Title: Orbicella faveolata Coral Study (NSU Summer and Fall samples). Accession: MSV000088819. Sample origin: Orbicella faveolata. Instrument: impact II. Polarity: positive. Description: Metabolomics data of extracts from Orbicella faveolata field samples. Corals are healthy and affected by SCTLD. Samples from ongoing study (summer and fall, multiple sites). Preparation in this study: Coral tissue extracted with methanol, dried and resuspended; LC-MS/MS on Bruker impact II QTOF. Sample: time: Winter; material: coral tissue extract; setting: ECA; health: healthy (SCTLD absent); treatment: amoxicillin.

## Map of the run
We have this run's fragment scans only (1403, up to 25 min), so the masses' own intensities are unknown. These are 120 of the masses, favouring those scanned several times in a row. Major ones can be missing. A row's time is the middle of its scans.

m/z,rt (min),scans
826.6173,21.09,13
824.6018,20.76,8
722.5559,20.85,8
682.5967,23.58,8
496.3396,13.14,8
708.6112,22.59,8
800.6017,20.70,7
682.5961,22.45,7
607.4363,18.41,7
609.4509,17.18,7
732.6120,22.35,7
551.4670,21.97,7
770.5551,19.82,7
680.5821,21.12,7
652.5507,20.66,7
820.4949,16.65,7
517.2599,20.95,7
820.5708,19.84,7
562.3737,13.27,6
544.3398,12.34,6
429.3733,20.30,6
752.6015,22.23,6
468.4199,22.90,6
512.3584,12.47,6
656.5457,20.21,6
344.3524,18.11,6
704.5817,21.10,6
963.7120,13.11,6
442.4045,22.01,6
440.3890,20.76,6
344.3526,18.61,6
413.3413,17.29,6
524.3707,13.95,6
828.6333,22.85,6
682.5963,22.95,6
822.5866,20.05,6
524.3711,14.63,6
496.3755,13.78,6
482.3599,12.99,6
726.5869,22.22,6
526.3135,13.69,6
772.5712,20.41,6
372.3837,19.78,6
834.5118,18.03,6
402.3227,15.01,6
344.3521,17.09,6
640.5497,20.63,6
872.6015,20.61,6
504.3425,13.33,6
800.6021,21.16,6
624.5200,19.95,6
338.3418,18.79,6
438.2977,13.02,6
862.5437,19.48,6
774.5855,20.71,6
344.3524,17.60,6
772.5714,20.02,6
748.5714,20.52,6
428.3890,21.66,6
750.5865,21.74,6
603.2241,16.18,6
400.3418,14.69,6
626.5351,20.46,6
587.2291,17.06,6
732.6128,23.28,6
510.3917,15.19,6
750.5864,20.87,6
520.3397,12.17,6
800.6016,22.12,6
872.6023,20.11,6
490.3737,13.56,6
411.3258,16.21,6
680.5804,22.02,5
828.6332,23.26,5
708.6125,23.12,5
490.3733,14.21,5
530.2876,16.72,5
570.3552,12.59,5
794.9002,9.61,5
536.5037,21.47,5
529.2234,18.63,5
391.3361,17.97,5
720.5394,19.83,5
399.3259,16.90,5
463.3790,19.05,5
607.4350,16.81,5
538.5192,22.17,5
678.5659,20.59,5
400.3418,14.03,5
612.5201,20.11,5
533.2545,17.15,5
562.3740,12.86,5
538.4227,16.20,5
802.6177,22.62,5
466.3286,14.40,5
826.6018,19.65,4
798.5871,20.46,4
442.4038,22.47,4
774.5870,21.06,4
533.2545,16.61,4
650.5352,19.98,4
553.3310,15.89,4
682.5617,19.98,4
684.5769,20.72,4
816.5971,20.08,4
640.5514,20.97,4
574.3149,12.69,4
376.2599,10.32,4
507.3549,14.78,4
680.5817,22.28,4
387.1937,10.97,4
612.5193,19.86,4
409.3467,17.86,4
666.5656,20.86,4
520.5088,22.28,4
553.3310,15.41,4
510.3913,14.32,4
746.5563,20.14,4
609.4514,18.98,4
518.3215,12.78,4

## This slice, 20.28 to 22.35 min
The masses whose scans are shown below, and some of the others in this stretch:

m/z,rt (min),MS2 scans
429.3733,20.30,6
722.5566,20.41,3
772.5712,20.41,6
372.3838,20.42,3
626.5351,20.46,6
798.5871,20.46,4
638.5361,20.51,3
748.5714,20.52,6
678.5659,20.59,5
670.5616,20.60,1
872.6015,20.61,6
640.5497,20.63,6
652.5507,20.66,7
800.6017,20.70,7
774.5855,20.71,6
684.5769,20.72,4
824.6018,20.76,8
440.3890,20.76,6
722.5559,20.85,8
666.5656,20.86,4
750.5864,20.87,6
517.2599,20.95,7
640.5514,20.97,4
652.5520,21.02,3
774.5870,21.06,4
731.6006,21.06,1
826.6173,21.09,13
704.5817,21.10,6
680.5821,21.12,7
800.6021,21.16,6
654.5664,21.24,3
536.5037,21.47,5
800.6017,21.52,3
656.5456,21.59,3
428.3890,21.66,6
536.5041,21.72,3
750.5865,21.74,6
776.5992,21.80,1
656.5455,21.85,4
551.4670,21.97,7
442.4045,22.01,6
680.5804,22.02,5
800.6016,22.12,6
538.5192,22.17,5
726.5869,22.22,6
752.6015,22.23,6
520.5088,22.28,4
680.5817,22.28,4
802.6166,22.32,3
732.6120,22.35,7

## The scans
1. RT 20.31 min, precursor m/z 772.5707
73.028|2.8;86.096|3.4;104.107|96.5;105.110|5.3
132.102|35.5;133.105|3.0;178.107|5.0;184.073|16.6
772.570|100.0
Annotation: Best ion formula, uncertain: C46H78NO8+.
Peaks:
  m/z 104.107 C5H14NO+
  m/z 132.102 C6H14NO2+
  m/z 178.107 C7H16NO4+
  m/z 772.570 precursor

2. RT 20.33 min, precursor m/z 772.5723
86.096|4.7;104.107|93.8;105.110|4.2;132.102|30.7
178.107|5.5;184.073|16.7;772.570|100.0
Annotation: Best ion formula, uncertain: C46H78NO8+.
Peaks:
  m/z 86.096 C5H12N+
  m/z 104.107 C5H14NO+
  m/z 132.102 C6H14NO2+
  m/z 178.107 C7H16NO4+
  m/z 772.570 precursor

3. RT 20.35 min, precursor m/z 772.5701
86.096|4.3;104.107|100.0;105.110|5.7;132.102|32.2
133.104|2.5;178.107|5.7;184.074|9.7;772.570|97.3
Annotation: Best ion formula, uncertain: C46H78NO8+.
Peaks:
  m/z 86.096 C5H12N+
  m/z 104.107 C5H14NO+
  m/z 132.102 C6H14NO2+
  m/z 178.107 C7H16NO4+
  m/z 772.570 precursor

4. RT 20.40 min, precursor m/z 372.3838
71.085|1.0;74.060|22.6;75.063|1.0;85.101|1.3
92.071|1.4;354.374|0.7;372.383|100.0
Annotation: Ion C23H50NO2+, likely [M+H]+ of C23H49NO2; structure open.
Peaks:
  m/z 71.085 C5H11+
  m/z 74.060 C3H8NO+
  m/z 85.101 C6H13+
  m/z 92.071 C3H10NO2+
  m/z 372.383 precursor

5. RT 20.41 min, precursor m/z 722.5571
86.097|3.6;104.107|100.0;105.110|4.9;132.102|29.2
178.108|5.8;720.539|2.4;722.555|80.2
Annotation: Ion C42H76NO8+, likely [M+H]+ of C42H75NO8; structure open. Class: Glycerolipids.
Peaks:
  m/z 104.107 C5H14NO+
  m/z 132.102 C6H14NO2+
  m/z 178.108 C7H16NO4+
  m/z 722.555 precursor

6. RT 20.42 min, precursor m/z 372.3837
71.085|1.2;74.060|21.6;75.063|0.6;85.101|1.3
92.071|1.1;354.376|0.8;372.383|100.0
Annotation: Ion C23H50NO2+, likely [M+H]+ of C23H49NO2; structure open.
Peaks:
  m/z 71.085 C5H11+
  m/z 74.060 C3H8NO+
  m/z 85.101 C6H13+
  m/z 92.071 C3H10NO2+
  m/z 372.383 precursor

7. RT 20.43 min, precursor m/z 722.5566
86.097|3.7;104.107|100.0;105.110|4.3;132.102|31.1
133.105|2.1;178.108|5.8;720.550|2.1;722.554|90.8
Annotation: Ion C42H76NO8+, likely [M+H]+ of C42H75NO8; structure open. Class: Glycerolipids.
Peaks:
  m/z 104.107 C5H14NO+
  m/z 132.102 C6H14NO2+
  m/z 178.108 C7H16NO4+

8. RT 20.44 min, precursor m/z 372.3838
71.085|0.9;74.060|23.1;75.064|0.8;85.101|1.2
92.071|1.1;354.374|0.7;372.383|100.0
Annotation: Ion C23H50NO2+, likely [M+H]+ of C23H49NO2; structure open.
Peaks:
  m/z 71.085 C5H11+
  m/z 74.060 C3H8NO+
  m/z 85.101 C6H13+
  m/z 92.071 C3H10NO2+
  m/z 372.383 precursor

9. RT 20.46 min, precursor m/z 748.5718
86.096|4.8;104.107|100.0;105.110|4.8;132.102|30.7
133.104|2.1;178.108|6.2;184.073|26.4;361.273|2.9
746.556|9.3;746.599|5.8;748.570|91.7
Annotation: Best ion formula, uncertain: C44H78NO8+.
Peaks:
  m/z 86.096 C5H12N+
  m/z 104.107 C5H14NO+
  m/z 132.102 C6H14NO2+
  m/z 178.108 C7H16NO4+
  m/z 748.570 precursor

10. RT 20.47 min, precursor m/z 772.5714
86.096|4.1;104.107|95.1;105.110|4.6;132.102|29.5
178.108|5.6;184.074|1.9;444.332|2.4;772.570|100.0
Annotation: Lipid DGCC 36:6 (C46H77NO8, [M+H]+), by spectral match. Class: DGCC betaine lipid.
Peaks:
  m/z 104.107 C5H14NO+
  m/z 132.102 C6H14NO2+
  m/z 178.108 C7H16NO4+
  m/z 772.570 precursor

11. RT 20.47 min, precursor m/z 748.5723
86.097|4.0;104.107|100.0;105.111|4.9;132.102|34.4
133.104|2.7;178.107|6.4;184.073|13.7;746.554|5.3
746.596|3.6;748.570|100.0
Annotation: Best ion formula, uncertain: C44H78NO8+.
Peaks:
  m/z 86.097 C5H12N+
  m/z 104.107 C5H14NO+
  m/z 132.102 C6H14NO2+
  m/z 178.107 C7H16NO4+
  m/z 748.570 precursor

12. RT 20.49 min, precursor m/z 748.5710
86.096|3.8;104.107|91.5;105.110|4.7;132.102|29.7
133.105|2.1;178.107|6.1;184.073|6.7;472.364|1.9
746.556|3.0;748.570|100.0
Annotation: Best ion formula, uncertain: C44H78NO8+.
Peaks:
  m/z 86.096 C5H12N+
  m/z 104.107 C5H14NO+
  m/z 132.102 C6H14NO2+
  m/z 178.107 C7H16NO4+
  m/z 748.570 precursor

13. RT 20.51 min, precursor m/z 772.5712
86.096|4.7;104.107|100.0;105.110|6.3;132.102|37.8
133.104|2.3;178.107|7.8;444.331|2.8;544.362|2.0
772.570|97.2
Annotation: Lipid DGCC 14:0_22:6 (C46H77NO8, [M+H]+), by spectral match. Double-bond positions are not determined. (DGCC betaine lipid).
Peaks:
  m/z 104.107 C5H14NO+
  m/z 132.102 C6H14NO2+
  m/z 178.107 C7H16NO4+
  m/z 544.362 C32H50NO6+
  m/z 772.570 precursor

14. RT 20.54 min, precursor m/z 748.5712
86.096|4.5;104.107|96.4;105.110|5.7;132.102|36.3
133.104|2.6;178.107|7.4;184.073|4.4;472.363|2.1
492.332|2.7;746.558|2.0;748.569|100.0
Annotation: Best ion formula, uncertain: C44H78NO8+.
Peaks:
  m/z 86.096 C5H12N+
  m/z 104.107 C5H14NO+
  m/z 132.102 C6H14NO2+
  m/z 178.107 C7H16NO4+
  m/z 748.569 precursor

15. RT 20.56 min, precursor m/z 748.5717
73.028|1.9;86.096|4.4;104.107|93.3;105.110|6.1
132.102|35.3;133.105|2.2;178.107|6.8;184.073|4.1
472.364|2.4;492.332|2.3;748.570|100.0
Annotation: Best ion formula, uncertain: C44H78NO8+.
Peaks:
  m/z 86.096 C5H12N+
  m/z 104.107 C5H14NO+
  m/z 132.102 C6H14NO2+
  m/z 178.107 C7H16NO4+
  m/z 748.570 precursor

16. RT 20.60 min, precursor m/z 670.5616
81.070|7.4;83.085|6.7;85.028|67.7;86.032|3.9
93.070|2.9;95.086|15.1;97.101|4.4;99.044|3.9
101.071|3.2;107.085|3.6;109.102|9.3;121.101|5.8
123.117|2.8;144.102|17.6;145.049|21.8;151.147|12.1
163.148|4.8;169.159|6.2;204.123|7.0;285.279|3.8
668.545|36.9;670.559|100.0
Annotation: Best ion formula, uncertain: C39H76NO7+.
Peaks:
  m/z 81.070 C6H9+
  m/z 83.085 C6H11+
  m/z 85.028 C4H5O2+
  m/z 93.070 C7H9+
  m/z 95.086 C7H11+
  m/z 97.101 C7H13+
  m/z 99.044 C5H7O2+
  m/z 107.085 C8H11+
  m/z 109.102 C8H13+
  m/z 121.101 C9H13+
  m/z 123.117 C9H15+
  m/z 144.102 C7H14NO2+
  m/z 145.049 C6H9O4+
  m/z 151.147 C11H19+
  m/z 163.148 C12H19+
  m/z 169.159 C11H21O+
  m/z 204.123 C9H18NO4+
  m/z 285.279 C18H37O2+
  m/z 670.559 precursor

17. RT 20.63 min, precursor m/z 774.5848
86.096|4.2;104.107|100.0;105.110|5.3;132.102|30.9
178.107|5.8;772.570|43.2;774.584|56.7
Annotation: Best ion formula, uncertain: C46H80NO8+.
Peaks:
  m/z 86.096 C5H12N+
  m/z 104.107 C5H14NO+
  m/z 132.102 C6H14NO2+
  m/z 178.107 C7H16NO4+
  m/z 774.584 precursor

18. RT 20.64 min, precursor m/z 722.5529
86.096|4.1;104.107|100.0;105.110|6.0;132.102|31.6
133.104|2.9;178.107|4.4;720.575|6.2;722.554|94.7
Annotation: Ion C42H76NO8+, likely [M+H]+ of C42H75NO8; structure open. Class: Glycerolipids.
Peaks:
  m/z 86.096 C5H12N+
  m/z 104.107 C5H14NO+
  m/z 132.102 C6H14NO2+
  m/z 178.107 C7H16NO4+
  m/z 722.554 precursor

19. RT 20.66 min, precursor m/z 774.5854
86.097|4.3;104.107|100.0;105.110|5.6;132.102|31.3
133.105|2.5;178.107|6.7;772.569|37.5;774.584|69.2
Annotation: Best ion formula, uncertain: C46H80NO8+.
Peaks:
  m/z 86.097 C5H12N+
  m/z 104.107 C5H14NO+
  m/z 132.102 C6H14NO2+
  m/z 178.107 C7H16NO4+
  m/z 774.584 precursor

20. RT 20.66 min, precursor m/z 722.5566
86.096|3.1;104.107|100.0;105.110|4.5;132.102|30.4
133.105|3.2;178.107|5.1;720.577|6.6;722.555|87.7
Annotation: Ion C42H76NO8+, likely [M+H]+ of C42H75NO8; structure open. Class: Glycerolipids.
Peaks:
  m/z 104.107 C5H14NO+
  m/z 132.102 C6H14NO2+
  m/z 178.107 C7H16NO4+
  m/z 722.555 precursor

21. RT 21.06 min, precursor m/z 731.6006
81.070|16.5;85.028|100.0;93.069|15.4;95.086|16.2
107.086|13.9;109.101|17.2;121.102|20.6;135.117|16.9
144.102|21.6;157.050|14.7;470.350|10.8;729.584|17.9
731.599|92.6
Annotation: Small ions: 144.102 C7H14NO2+, 135.117 C10H15+, 121.102 C9H13+, 109.101 C8H13+, 107.086 C8H11+, 95.086 C7H11+, 93.069 C7H9+, 85.028 C4H5O2+, 81.070 C6H9+. No formula scored well. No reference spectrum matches.

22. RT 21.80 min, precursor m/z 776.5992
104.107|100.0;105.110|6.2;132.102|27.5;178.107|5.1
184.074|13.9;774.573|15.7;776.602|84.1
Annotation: Best ion formula, uncertain: C46H82NO8+.
Peaks:
  m/z 104.107 C5H14NO+
  m/z 132.102 C6H14NO2+
  m/z 178.107 C7H16NO4+
  m/z 776.602 precursor

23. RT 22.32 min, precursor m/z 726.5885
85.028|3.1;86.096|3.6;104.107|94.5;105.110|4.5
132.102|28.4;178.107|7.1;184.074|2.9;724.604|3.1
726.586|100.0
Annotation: Best ion formula, uncertain: C42H80NO8+.
Peaks:
  m/z 104.107 C5H14NO+
  m/z 132.102 C6H14NO2+
  m/z 178.107 C7H16NO4+
  m/z 726.586 precursor

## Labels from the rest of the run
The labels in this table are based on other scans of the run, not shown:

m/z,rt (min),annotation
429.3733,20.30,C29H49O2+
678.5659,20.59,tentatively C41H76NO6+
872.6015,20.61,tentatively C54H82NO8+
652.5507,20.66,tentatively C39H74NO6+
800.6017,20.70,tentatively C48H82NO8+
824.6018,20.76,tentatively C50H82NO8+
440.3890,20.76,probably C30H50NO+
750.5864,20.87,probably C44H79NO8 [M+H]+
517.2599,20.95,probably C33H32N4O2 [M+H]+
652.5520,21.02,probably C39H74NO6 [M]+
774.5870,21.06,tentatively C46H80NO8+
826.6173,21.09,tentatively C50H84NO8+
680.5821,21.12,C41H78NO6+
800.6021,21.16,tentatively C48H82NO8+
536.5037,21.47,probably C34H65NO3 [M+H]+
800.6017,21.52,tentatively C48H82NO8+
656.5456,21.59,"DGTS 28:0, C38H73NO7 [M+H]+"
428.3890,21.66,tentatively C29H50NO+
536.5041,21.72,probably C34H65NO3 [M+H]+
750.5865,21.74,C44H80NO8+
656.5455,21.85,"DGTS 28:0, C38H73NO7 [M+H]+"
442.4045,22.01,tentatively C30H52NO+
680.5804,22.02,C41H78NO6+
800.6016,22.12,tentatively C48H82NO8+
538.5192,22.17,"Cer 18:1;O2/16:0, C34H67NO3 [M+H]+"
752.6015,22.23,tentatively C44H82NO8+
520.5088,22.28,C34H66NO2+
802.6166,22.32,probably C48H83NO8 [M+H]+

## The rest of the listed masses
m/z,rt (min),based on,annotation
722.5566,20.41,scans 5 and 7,probably C42H75NO8 [M+H]+
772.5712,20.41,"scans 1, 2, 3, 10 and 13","putatively DGCC 36:6, C46H77NO8 [M+H]+"
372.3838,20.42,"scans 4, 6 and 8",probably C23H49NO2 [M+H]+
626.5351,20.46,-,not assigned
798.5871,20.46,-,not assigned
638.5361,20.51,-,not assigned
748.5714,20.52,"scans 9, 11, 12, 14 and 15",tentatively C44H78NO8+
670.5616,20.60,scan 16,tentatively C39H76NO7+
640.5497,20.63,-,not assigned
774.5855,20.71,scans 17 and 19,tentatively C46H80NO8+
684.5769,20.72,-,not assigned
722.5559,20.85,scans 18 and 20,probably C42H75NO8 [M+H]+
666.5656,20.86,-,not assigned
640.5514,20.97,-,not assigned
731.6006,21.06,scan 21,not assigned
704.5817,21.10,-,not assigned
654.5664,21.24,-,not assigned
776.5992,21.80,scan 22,tentatively C46H82NO8+
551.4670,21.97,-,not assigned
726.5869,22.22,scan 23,tentatively C42H80NO8+
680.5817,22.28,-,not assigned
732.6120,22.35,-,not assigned